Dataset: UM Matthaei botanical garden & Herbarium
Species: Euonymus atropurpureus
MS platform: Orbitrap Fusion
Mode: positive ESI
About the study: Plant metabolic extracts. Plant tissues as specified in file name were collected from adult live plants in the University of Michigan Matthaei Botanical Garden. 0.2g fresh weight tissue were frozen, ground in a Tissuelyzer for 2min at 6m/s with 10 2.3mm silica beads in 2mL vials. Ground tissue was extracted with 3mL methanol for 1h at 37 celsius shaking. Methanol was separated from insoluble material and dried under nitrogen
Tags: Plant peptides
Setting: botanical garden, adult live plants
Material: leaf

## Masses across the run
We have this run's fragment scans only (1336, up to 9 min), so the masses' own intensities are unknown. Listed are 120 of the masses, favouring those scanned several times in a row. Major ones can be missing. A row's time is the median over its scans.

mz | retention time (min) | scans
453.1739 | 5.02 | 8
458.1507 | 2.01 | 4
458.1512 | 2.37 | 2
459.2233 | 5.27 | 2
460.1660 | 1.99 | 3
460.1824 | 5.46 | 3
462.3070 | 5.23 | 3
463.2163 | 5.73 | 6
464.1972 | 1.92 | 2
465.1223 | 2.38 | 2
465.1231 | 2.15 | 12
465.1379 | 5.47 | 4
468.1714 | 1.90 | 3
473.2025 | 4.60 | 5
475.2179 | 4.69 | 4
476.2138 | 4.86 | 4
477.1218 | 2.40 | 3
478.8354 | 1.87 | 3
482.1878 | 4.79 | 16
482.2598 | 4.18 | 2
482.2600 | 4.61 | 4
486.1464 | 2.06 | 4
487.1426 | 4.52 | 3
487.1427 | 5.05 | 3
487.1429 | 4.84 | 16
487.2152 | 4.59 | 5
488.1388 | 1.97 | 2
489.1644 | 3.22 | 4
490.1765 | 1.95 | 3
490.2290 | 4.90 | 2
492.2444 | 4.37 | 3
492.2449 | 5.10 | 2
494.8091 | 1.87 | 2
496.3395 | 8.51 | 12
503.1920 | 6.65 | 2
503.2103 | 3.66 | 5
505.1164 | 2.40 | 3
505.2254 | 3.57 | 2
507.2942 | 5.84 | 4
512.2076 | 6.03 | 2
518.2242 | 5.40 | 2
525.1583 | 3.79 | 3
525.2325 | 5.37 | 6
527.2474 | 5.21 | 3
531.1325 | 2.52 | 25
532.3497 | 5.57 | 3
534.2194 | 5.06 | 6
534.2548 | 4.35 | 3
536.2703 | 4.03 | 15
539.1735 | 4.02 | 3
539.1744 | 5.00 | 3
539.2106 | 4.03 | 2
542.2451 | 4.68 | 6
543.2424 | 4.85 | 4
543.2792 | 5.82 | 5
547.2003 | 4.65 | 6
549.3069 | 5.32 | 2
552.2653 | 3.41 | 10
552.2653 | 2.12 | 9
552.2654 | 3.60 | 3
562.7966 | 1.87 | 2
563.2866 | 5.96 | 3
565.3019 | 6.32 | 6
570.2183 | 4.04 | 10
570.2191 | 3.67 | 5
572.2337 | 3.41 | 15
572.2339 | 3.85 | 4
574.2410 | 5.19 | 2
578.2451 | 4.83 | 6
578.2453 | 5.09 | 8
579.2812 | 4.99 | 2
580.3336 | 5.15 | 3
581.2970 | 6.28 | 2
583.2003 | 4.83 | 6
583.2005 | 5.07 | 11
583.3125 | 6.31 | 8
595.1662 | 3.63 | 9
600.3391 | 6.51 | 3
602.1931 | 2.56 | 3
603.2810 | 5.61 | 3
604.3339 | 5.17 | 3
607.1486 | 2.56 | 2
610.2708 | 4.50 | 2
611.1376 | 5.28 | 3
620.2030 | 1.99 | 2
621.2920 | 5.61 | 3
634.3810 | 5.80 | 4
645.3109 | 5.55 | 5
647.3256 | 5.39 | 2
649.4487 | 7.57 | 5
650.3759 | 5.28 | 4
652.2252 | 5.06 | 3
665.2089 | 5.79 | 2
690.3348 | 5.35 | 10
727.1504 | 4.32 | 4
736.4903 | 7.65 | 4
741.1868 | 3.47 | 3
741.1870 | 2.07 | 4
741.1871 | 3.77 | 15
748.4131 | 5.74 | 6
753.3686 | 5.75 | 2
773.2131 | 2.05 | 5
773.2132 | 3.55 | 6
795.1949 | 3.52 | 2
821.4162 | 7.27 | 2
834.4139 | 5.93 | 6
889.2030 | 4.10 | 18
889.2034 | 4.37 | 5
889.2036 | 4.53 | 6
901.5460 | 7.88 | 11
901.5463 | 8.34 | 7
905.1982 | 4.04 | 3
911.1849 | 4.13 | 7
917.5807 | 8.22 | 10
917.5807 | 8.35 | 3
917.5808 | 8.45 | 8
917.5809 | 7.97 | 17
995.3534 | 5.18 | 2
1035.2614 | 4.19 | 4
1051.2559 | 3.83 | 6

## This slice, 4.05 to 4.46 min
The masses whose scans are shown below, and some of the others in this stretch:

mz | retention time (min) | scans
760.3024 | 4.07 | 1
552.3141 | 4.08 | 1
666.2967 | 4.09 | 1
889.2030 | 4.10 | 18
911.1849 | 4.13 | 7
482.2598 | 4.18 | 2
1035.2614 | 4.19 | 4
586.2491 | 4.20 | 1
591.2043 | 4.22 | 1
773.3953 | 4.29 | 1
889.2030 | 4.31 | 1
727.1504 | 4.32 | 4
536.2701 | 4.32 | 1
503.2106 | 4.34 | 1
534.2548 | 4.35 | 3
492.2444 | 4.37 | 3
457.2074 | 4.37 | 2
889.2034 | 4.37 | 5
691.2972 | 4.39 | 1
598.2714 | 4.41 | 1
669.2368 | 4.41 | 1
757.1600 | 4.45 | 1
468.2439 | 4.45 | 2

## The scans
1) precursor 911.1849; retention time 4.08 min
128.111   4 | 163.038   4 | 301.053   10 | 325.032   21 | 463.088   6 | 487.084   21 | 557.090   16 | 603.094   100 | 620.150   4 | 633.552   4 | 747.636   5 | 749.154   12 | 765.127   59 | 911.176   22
[M+Na]+ of C40H40O23; a weak lead is CC1OC(Oc2c(-c3ccc(O)c(O)c3)oc3cc(OC4OC(COC(=O)C(CC(=O)O)OC(=O)C=Cc5ccc(O)c(O)c5)C(O)C(O)C4O)cc(O)c3c2=O)C(O)C(O)C1O or something close to it. Confidence 0.52. Class: Flavonoids.
Peak formulas, by exact mass:
  911.176: precursor
  765.127: C34H30NaO19+ (loss of C6H10O4)
  603.094: C25H24NaO16+
  557.090: C24H22NaO14+
  463.088: C21H19O12+
  325.032: C15H10NaO7+
  301.053: C10H14NaO9+
Candidates for C40H40O23 [M+Na]+, with the chance of each:
  CC1OC(Oc2c(-c3ccc(O)c(O)c3)oc3cc(OC4OC(COC(=O)C(CC(=O)O)OC(=O)C=Cc5ccc(O)c(O)c5)C(O)C(O)C4O)cc(O)c3c2=O)C(O)C(O)C1O (17%)
  none of these (83%)

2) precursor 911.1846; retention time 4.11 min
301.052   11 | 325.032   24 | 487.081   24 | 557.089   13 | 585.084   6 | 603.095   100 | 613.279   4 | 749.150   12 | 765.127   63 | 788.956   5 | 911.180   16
[M+Na]+ of C40H40O23; a weak lead is CC1OC(Oc2c(-c3ccc(O)c(O)c3)oc3cc(OC4OC(COC(=O)C(CC(=O)O)OC(=O)C=Cc5ccc(O)c(O)c5)C(O)C(O)C4O)cc(O)c3c2=O)C(O)C(O)C1O or something close to it. Confidence 0.52. Class: Flavonoids.
Peak formulas, by exact mass:
  911.180: precursor
  765.127: C34H30NaO19+ (loss of C6H10O4)
  603.095: C25H24NaO16+
  585.084: C25H22NaO15+
  557.089: C24H22NaO14+
  325.032: C15H10NaO7+
  301.052: C10H14NaO9+
Candidates for C40H40O23 [M+Na]+, with the chance of each:
  CC1OC(Oc2c(-c3ccc(O)c(O)c3)oc3cc(OC4OC(COC(=O)C(CC(=O)O)OC(=O)C=Cc5ccc(O)c(O)c5)C(O)C(O)C4O)cc(O)c3c2=O)C(O)C(O)C1O (17%)
  none of these (83%)

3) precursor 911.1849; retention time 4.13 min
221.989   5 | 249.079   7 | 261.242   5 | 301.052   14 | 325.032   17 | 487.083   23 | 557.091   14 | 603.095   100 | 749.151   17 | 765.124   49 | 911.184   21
[M+Na]+ of C40H40O23; a weak lead is CC1OC(Oc2c(-c3ccc(O)c(O)c3)oc3cc(OC4OC(COC(=O)C(CC(=O)O)OC(=O)C=Cc5ccc(O)c(O)c5)C(O)C(O)C4O)cc(O)c3c2=O)C(O)C(O)C1O or something close to it. Confidence 0.52. Class: Flavonoids.
Peak formulas, by exact mass:
  911.184: precursor
  765.124: C34H30NaO19+ (loss of C6H10O4)
  603.095: C25H24NaO16+
  325.032: C15H10NaO7+
  301.052: C10H14NaO9+
Candidates for C40H40O23 [M+Na]+, with the chance of each:
  CC1OC(Oc2c(-c3ccc(O)c(O)c3)oc3cc(OC4OC(COC(=O)C(CC(=O)O)OC(=O)C=Cc5ccc(O)c(O)c5)C(O)C(O)C4O)cc(O)c3c2=O)C(O)C(O)C1O (17%)
  none of these (83%)

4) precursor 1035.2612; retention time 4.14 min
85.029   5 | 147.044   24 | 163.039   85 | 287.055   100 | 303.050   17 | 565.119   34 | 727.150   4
C46H51O27+; most likely C46H50O27 as [M+H]+. No structure assigned. Confidence 0.77.
Peak formulas, by exact mass:
  303.050: C15H11O7+
  287.055: C15H11O6+
  163.039: C9H7O3+
  147.044: C9H7O2+
  85.029: C4H5O2+

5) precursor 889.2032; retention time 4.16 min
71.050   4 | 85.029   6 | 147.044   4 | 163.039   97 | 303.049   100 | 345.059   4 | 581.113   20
Comes out with scan 1, and together they fit one molecule, C40H40O23, as [M+Na]+ there and [M+H]+ here. [M+H]+ of C40H40O23; a weak lead is CC1OC(Oc2c(-c3ccc(O)c(O)c3)oc3cc(OC4OC(COC(=O)C(CC(=O)O)OC(=O)C=Cc5ccc(O)c(O)c5)C(O)C(O)C4O)cc(O)c3c2=O)C(O)C(O)C1O or something close to it. Confidence 0.51.
Peak formulas, by exact mass:
  581.113: C25H25O16+
  345.059: C17H13O8+
  303.049: C15H11O7+
  163.039: C9H7O3+
  85.029: C4H5O2+

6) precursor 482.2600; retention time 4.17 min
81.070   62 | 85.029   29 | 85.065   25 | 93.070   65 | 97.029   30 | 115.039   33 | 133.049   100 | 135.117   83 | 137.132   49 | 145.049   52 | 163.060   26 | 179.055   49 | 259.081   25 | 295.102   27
C21H40NO11+; most likely C21H36O11 as [M+NH4]+. No structure assigned. Confidence 1.00.
Peak formulas, by exact mass:
  295.102: C11H19O9+ (loss of C10H21NO2)
  259.081: C11H15O7+
  179.055: C6H11O6+
  163.060: C6H11O5+
  145.049: C6H9O4+
  137.132: C10H17+
  135.117: C10H15+
  133.049: C5H9O4+
  115.039: C5H7O3+
  97.029: C5H5O2+
  93.070: C7H9+
  85.065: C5H9O+
  85.029: C4H5O2+
  81.070: C6H9+

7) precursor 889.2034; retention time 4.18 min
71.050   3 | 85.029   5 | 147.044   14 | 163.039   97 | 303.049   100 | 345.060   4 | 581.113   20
Comes out with scan 1, and together they fit one molecule, C40H40O23, as [M+Na]+ there and [M+H]+ here. [M+H]+ of C40H40O23; a weak lead is CC1OC(Oc2c(-c3ccc(O)c(O)c3)oc3cc(OC4OC(COC(=O)C(CC(=O)O)OC(=O)C=Cc5ccc(O)c(O)c5)C(O)C(O)C4O)cc(O)c3c2=O)C(O)C(O)C1O or something close to it. Confidence 0.51.
Peak formulas, by exact mass:
  581.113: C25H25O16+
  345.060: C17H13O8+
  303.049: C15H11O7+
  163.039: C9H7O3+
  147.044: C9H7O2+
  85.029: C4H5O2+

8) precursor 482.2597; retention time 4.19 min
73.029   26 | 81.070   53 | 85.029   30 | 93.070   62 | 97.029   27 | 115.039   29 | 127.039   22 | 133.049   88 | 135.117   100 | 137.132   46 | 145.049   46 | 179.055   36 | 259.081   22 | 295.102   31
C21H40NO11+; most likely C21H36O11 as [M+NH4]+. No structure assigned. Confidence 1.00.
Peak formulas, by exact mass:
  295.102: C11H19O9+ (loss of C10H21NO2)
  259.081: C11H15O7+
  179.055: C6H11O6+
  145.049: C6H9O4+
  137.132: C10H17+
  135.117: C10H15+
  133.049: C5H9O4+
  127.039: C6H7O3+
  115.039: C5H7O3+
  97.029: C5H5O2+
  93.070: C7H9+
  85.029: C4H5O2+
  81.070: C6H9+
  73.029: C3H5O2+

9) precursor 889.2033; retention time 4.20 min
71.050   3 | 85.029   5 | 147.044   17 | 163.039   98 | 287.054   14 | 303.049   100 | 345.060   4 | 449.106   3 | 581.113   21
Appears at about the same time as scan 1, and the two masses fit one molecule, C40H40O23, as [M+Na]+ there and [M+H]+ here. [M+H]+ of C40H40O23; a weak lead is CC1OC(Oc2c(-c3ccc(O)c(O)c3)oc3cc(OC4OC(COC(=O)C(CC(=O)O)OC(=O)C=Cc5ccc(O)c(O)c5)C(O)C(O)C4O)cc(O)c3c2=O)C(O)C(O)C1O or something close to it. Confidence 0.51.
Peak formulas, by exact mass:
  581.113: C25H25O16+
  303.049: C15H11O7+
  287.054: C15H11O6+
  163.039: C9H7O3+
  147.044: C9H7O2+
  85.029: C4H5O2+

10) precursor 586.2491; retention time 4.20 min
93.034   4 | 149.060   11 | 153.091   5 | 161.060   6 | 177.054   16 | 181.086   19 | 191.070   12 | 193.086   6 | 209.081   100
[M+NH4]+ of C27H36O13; a weak lead is Citrusin B, COc1cc(C(O)C(CO)Oc2c(OC)cc(C=CCO)cc2OC)ccc1OC1OC(CO)C(O)C(O)C1O or something close to it. Confidence 0.52.
Peak formulas, by exact mass:
  209.081: C11H13O4+
  193.086: C11H13O3+
  191.070: C11H11O3+
  181.086: C10H13O3+
  177.054: C10H9O3+
  161.060: C10H9O2+
  153.091: C9H13O2+
  149.060: C9H9O2+
  93.034: C6H5O+
Candidates for C27H36O13 [M+NH4]+, with the chance of each:
  Citrusin B, COc1cc(C(O)C(CO)Oc2c(OC)cc(C=CCO)cc2OC)ccc1OC1OC(CO)C(O)C(O)C1O (30%)
  Guaiacylglycerol beta-sinapyl ether 7-O-glucoside, COc1cc(C(OC2OC(CO)C(O)C(O)C2O)C(CO)Oc2c(OC)cc(C=CCO)cc2OC)ccc1O (11%)
  COc1cc(C(O)C(CO)Oc2c(OC)cc(C=CCOC3OC(CO)C(O)C(O)C3O)cc2OC)ccc1O (3%)
  none of these (56%)

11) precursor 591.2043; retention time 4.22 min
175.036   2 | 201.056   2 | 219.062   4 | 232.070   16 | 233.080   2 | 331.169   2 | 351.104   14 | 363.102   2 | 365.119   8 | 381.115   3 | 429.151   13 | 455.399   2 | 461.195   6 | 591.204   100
Comes out with scan 10, and together they fit one molecule, C27H36O13, as [M+NH4]+ there and [M+Na]+ here. [M+Na]+ of C27H36O13; a weak lead is Citrusin B, COc1cc(C(O)C(CO)Oc2c(OC)cc(C=CCO)cc2OC)ccc1OC1OC(CO)C(O)C(O)C1O or something close to it. Confidence 0.58. Class: Lignan glycosides.
Peak formulas, by exact mass:
  591.204: precursor
  429.151: C21H26NaO8+ (loss of C6H10O5)
  381.115: C16H22NaO9+
  365.119: C16H22NaO8+
  351.104: C15H20NaO8+
  331.169: C21H24NaO2+
  233.080: C13H13O4+
  232.070: C11H13NaO4+•
  219.062: C10H12NaO4+
  201.056: C12H9O3+
  175.036: C8H8NaO3+

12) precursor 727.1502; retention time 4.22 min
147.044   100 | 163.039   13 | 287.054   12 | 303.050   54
Composition C34H31O18+; not identified further. Confidence 0.99.
Peak formulas, by exact mass:
  303.050: C15H11O7+
  287.054: C15H11O6+
  163.039: C9H7O3+
  147.044: C9H7O2+

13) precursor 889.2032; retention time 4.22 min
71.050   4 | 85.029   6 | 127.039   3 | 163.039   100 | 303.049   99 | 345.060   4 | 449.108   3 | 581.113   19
Comes out with scan 1, and together they fit one molecule, C40H40O23, as [M+Na]+ there and [M+H]+ here. [M+H]+ of C40H40O23; a weak lead is CC1OC(Oc2c(-c3ccc(O)c(O)c3)oc3cc(OC4OC(COC(=O)C(CC(=O)O)OC(=O)C=Cc5ccc(O)c(O)c5)C(O)C(O)C4O)cc(O)c3c2=O)C(O)C(O)C1O or something close to it. Confidence 0.51.
Peak formulas, by exact mass:
  581.113: C25H25O16+
  345.060: C17H13O8+
  303.049: C15H11O7+
  163.039: C9H7O3+
  85.029: C4H5O2+

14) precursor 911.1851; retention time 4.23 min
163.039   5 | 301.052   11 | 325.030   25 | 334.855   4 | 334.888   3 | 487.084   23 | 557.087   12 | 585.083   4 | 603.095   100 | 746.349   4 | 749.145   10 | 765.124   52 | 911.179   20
[M+Na]+ of C40H40O23; a weak lead is CC1OC(Oc2c(-c3ccc(O)c(O)c3)oc3cc(OC4OC(COC(=O)C(CC(=O)O)OC(=O)C=Cc5ccc(O)c(O)c5)C(O)C(O)C4O)cc(O)c3c2=O)C(O)C(O)C1O or something close to it. Confidence 0.52. Class: Flavonoids.
Peak formulas, by exact mass:
  911.179: precursor
  765.124: C34H30NaO19+ (loss of C6H10O4)
  603.095: C25H24NaO16+
  585.083: C25H22NaO15+
  557.087: C15H25O22+
  301.052: C10H14NaO9+
  163.039: C9H7O3+
Candidates for C40H40O23 [M+Na]+, with the chance of each:
  CC1OC(Oc2c(-c3ccc(O)c(O)c3)oc3cc(OC4OC(COC(=O)C(CC(=O)O)OC(=O)C=Cc5ccc(O)c(O)c5)C(O)C(O)C4O)cc(O)c3c2=O)C(O)C(O)C1O (17%)
  none of these (83%)

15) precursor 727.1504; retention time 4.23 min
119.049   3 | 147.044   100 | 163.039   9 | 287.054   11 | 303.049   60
Composition C34H31O18+; not identified further. Confidence 0.99.
Peak formulas, by exact mass:
  303.049: C15H11O7+
  287.054: C15H11O6+
  163.039: C9H7O3+
  147.044: C9H7O2+

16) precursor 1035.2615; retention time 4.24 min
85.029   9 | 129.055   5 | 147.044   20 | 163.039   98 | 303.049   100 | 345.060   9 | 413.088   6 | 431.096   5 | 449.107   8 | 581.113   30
C46H51O27+; most likely C46H50O27 as [M+H]+. No structure assigned. Confidence 0.84. Class: Flavonoids.
Peak formulas, by exact mass:
  581.113: C25H25O16+
  449.107: C21H21O11+
  431.096: C21H19O10+
  413.088: C21H17O9+
  345.060: C17H13O8+
  303.049: C15H11O7+
  163.039: C9H7O3+
  147.044: C9H7O2+
  129.055: C6H9O3+
  85.029: C4H5O2+

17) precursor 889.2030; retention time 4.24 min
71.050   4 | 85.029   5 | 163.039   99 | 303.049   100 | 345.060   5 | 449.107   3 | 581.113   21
Appears at about the same time as scan 1, and together they fit one molecule, C40H40O23, as [M+Na]+ there and [M+H]+ here. [M+H]+ of C40H40O23; a weak lead is CC1OC(Oc2c(-c3ccc(O)c(O)c3)oc3cc(OC4OC(COC(=O)C(CC(=O)O)OC(=O)C=Cc5ccc(O)c(O)c5)C(O)C(O)C4O)cc(O)c3c2=O)C(O)C(O)C1O or something close to it. Confidence 0.51.
Peak formulas, by exact mass:
  581.113: C25H25O16+
  345.060: C17H13O8+
  303.049: C15H11O7+
  163.039: C9H7O3+
  85.029: C4H5O2+
  71.050: C4H7O+

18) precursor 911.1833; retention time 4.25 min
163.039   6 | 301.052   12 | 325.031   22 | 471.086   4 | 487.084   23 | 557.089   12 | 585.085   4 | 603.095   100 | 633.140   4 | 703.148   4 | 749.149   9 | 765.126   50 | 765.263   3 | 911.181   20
[M+Na]+ of C40H40O23; a weak lead is CC1OC(Oc2c(-c3ccc(O)c(O)c3)oc3cc(OC4OC(COC(=O)C(CC(=O)O)OC(=O)C=Cc5ccc(O)c(O)c5)C(O)C(O)C4O)cc(O)c3c2=O)C(O)C(O)C1O or something close to it. Confidence 0.52. Class: Flavonoids.
Peak formulas, by exact mass:
  911.181: precursor
  765.126: C34H30NaO19+ (loss of C6H10O4)
  603.095: C25H24NaO16+
  557.089: C24H22NaO14+
  487.084: C21H20NaO12+
  325.031: C15H10NaO7+
  301.052: C10H14NaO9+
  163.039: C9H7O3+
Candidates for C40H40O23 [M+Na]+, with the chance of each:
  CC1OC(Oc2c(-c3ccc(O)c(O)c3)oc3cc(OC4OC(COC(=O)C(CC(=O)O)OC(=O)C=Cc5ccc(O)c(O)c5)C(O)C(O)C4O)cc(O)c3c2=O)C(O)C(O)C1O (17%)
  none of these (83%)

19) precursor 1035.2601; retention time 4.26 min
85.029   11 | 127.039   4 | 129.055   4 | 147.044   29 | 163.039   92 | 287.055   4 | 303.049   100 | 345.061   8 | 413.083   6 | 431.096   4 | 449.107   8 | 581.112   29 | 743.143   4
C46H51O27+; most likely C46H50O27 as [M+H]+. No structure assigned. Confidence 0.85. Class: Flavonoids.
Peak formulas, by exact mass:
  743.143: C34H31O19+
  581.112: C25H25O16+
  449.107: C21H21O11+
  431.096: C21H19O10+
  345.061: C17H13O8+
  303.049: C15H11O7+
  287.055: C15H11O6+
  163.039: C9H7O3+
  147.044: C9H7O2+
  129.055: C6H9O3+
  85.029: C4H5O2+

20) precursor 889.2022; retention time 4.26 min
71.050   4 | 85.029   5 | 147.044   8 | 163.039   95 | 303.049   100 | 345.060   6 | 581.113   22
Appears at about the same time as scan 1, and the two masses fit one molecule, C40H40O23, as [M+Na]+ there and [M+H]+ here. [M+H]+ of C40H40O23; a weak lead is CC1OC(Oc2c(-c3ccc(O)c(O)c3)oc3cc(OC4OC(COC(=O)C(CC(=O)O)OC(=O)C=Cc5ccc(O)c(O)c5)C(O)C(O)C4O)cc(O)c3c2=O)C(O)C(O)C1O or something close to it. Confidence 0.51.
Peak formulas, by exact mass:
  581.113: C25H25O16+
  345.060: C17H13O8+
  303.049: C15H11O7+
  163.039: C9H7O3+
  147.044: C9H7O2+
  85.029: C4H5O2+

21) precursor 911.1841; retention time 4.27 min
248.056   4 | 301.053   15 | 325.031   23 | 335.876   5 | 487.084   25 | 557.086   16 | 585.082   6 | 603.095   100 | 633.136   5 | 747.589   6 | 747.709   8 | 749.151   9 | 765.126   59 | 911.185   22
[M+Na]+ of C40H40O23; a weak lead is CC1OC(Oc2c(-c3ccc(O)c(O)c3)oc3cc(OC4OC(COC(=O)C(CC(=O)O)OC(=O)C=Cc5ccc(O)c(O)c5)C(O)C(O)C4O)cc(O)c3c2=O)C(O)C(O)C1O or something close to it. Confidence 0.52. Class: Flavonoids.
Peak formulas, by exact mass:
  911.185: precursor
  765.126: C34H30NaO19+ (loss of C6H10O4)
  633.136: C34H26NaO11+
  603.095: C25H24NaO16+
  557.086: C15H25O22+
  325.031: C15H10NaO7+
  301.053: C10H14NaO9+
Candidates for C40H40O23 [M+Na]+, with the chance of each:
  CC1OC(Oc2c(-c3ccc(O)c(O)c3)oc3cc(OC4OC(COC(=O)C(CC(=O)O)OC(=O)C=Cc5ccc(O)c(O)c5)C(O)C(O)C4O)cc(O)c3c2=O)C(O)C(O)C1O (17%)
  none of these (83%)

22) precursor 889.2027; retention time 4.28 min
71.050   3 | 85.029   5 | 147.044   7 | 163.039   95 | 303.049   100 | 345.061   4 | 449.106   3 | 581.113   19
This mass peaks at the same time as that of scan 1, and together they fit one molecule, C40H40O23, as [M+Na]+ there and [M+H]+ here. [M+H]+ of C40H40O23; a weak lead is CC1OC(Oc2c(-c3ccc(O)c(O)c3)oc3cc(OC4OC(COC(=O)C(CC(=O)O)OC(=O)C=Cc5ccc(O)c(O)c5)C(O)C(O)C4O)cc(O)c3c2=O)C(O)C(O)C1O or something close to it. Confidence 0.51.
Peak formulas, by exact mass:
  581.113: C25H25O16+
  345.061: C17H13O8+
  303.049: C15H11O7+
  163.039: C9H7O3+
  147.044: C9H7O2+
  85.029: C4H5O2+

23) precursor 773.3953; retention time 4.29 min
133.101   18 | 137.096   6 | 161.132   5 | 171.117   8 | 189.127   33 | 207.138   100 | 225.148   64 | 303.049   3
Composition C38H61O16+; not identified further. Confidence 0.97.
Peak formulas, by exact mass:
  225.148: C13H21O3+
  207.138: C13H19O2+
  189.127: C13H17O+
  171.117: C13H15+
  161.132: C12H17+
  137.096: C9H13O+
  133.101: C10H13+

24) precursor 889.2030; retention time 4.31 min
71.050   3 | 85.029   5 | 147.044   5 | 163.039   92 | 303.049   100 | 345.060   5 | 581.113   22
[M+H]+ of C40H40O23; a weak lead is CC1OC(Oc2c(-c3ccc(O)c(O)c3)oc3cc(OC4OC(COC(=O)C(CC(=O)O)OC(=O)C=Cc5ccc(O)c(O)c5)C(O)C(O)C4O)cc(O)c3c2=O)C(O)C(O)C1O or something close to it. Confidence 0.51.
Peak formulas, by exact mass:
  581.113: C25H25O16+
  345.060: C17H13O8+
  303.049: C15H11O7+
  163.039: C9H7O3+
  147.044: C9H7O2+
  85.029: C4H5O2+

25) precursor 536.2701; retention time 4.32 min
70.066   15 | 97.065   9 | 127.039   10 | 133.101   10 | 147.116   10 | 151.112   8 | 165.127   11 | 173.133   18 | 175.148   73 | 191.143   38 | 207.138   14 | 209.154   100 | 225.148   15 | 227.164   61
C24H42NO12+; most likely C24H38O12 as [M+NH4]+. No structure assigned. Confidence 0.97.
Peak formulas, by exact mass:
  227.164: C13H23O3+
  225.148: C13H21O3+
  209.154: C13H21O2+
  207.138: C13H19O2+
  191.143: C13H19O+
  175.148: C13H19+
  173.133: C13H17+
  165.127: C11H17O+
  151.112: C10H15O+
  147.116: C11H15+
  133.101: C10H13+
  127.039: C6H7O3+
  97.065: C6H9O+

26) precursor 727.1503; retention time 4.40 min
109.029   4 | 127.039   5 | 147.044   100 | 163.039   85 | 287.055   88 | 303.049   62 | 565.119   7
C34H31O18+; most likely C34H30O18 as [M+H]+. No structure assigned. Confidence 0.87.
Peak formulas, by exact mass:
  565.119: C25H25O15+ (loss of C9H6O3)
  303.049: C15H11O7+
  287.055: C15H11O6+
  163.039: C9H7O3+
  147.044: C9H7O2+
  127.039: C6H7O3+

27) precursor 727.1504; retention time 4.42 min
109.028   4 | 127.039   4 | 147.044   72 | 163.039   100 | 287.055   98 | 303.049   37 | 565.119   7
C34H31O18+; most likely C34H30O18 as [M+H]+. No structure assigned. Confidence 0.87.
Peak formulas, by exact mass:
  565.119: C25H25O15+ (loss of C9H6O3)
  303.049: C15H11O7+
  287.055: C15H11O6+
  163.039: C9H7O3+
  147.044: C9H7O2+
  127.039: C6H7O3+

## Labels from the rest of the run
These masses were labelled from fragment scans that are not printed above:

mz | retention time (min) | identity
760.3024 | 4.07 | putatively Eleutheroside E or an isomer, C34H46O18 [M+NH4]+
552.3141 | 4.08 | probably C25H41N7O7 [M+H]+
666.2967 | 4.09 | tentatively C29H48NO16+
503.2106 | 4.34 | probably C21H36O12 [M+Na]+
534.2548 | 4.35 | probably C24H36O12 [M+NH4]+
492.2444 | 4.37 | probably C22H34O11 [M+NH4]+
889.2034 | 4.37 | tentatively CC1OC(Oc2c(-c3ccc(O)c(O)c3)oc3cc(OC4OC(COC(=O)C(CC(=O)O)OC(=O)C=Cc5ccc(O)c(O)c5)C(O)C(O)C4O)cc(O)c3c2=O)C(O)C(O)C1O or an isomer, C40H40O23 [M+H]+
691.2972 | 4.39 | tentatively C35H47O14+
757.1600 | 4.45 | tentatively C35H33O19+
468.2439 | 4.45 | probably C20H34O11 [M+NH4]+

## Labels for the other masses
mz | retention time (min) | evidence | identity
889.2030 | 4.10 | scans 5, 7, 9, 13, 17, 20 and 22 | tentatively CC1OC(Oc2c(-c3ccc(O)c(O)c3)oc3cc(OC4OC(COC(=O)C(CC(=O)O)OC(=O)C=Cc5ccc(O)c(O)c5)C(O)C(O)C4O)cc(O)c3c2=O)C(O)C(O)C1O or an isomer, C40H40O23 [M+H]+
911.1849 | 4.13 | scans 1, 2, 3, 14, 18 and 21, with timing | probably [M+Na]+ of the molecule that gives 889.2030 (C40H40O23)
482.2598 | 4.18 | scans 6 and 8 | probably C21H36O11 [M+NH4]+
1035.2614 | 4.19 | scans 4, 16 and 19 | probably C46H50O27 [M+H]+
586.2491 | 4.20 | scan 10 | tentatively Citrusin B or an isomer, C27H36O13 [M+NH4]+
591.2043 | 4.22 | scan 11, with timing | probably [M+Na]+ of the molecule that gives 586.2491 (tentatively Citrusin B or an isomer)
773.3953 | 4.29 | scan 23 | C38H61O16+
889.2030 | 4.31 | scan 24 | tentatively CC1OC(Oc2c(-c3ccc(O)c(O)c3)oc3cc(OC4OC(COC(=O)C(CC(=O)O)OC(=O)C=Cc5ccc(O)c(O)c5)C(O)C(O)C4O)cc(O)c3c2=O)C(O)C(O)C1O or an isomer, C40H40O23 [M+H]+
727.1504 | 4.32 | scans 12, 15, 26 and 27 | probably C34H30O18 [M+H]+
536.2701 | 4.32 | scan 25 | probably C24H38O12 [M+NH4]+
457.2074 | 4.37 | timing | probably [M+H-H2O]+ of the molecule that gives 492.2444 (C22H34O11)
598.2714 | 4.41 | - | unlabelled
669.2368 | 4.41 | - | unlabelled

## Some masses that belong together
- At 4.10 min, 2 masses probably come from one molecule, tentatively CC1OC(Oc2c(-c3ccc(O)c(O)c3)oc3cc(OC4OC(COC(=O)C(CC(=O)O)OC(=O)C=Cc5ccc(O)c(O)c5)C(O)C(O)C4O)cc(O)c3c2=O)C(O)C(O)C1O or an isomer (C40H40O23): 889.2030 [M+H]+ and 911.1849 [M+Na]+.
- At 4.20 min, 2 masses probably come from one molecule, tentatively Citrusin B or an isomer (C27H36O13): 586.2491 [M+NH4]+ and 591.2043 [M+Na]+.
- At 4.37 min, 2 masses probably come from one molecule, C22H34O11: 492.2444 [M+NH4]+ and 457.2074 [M+H-H2O]+.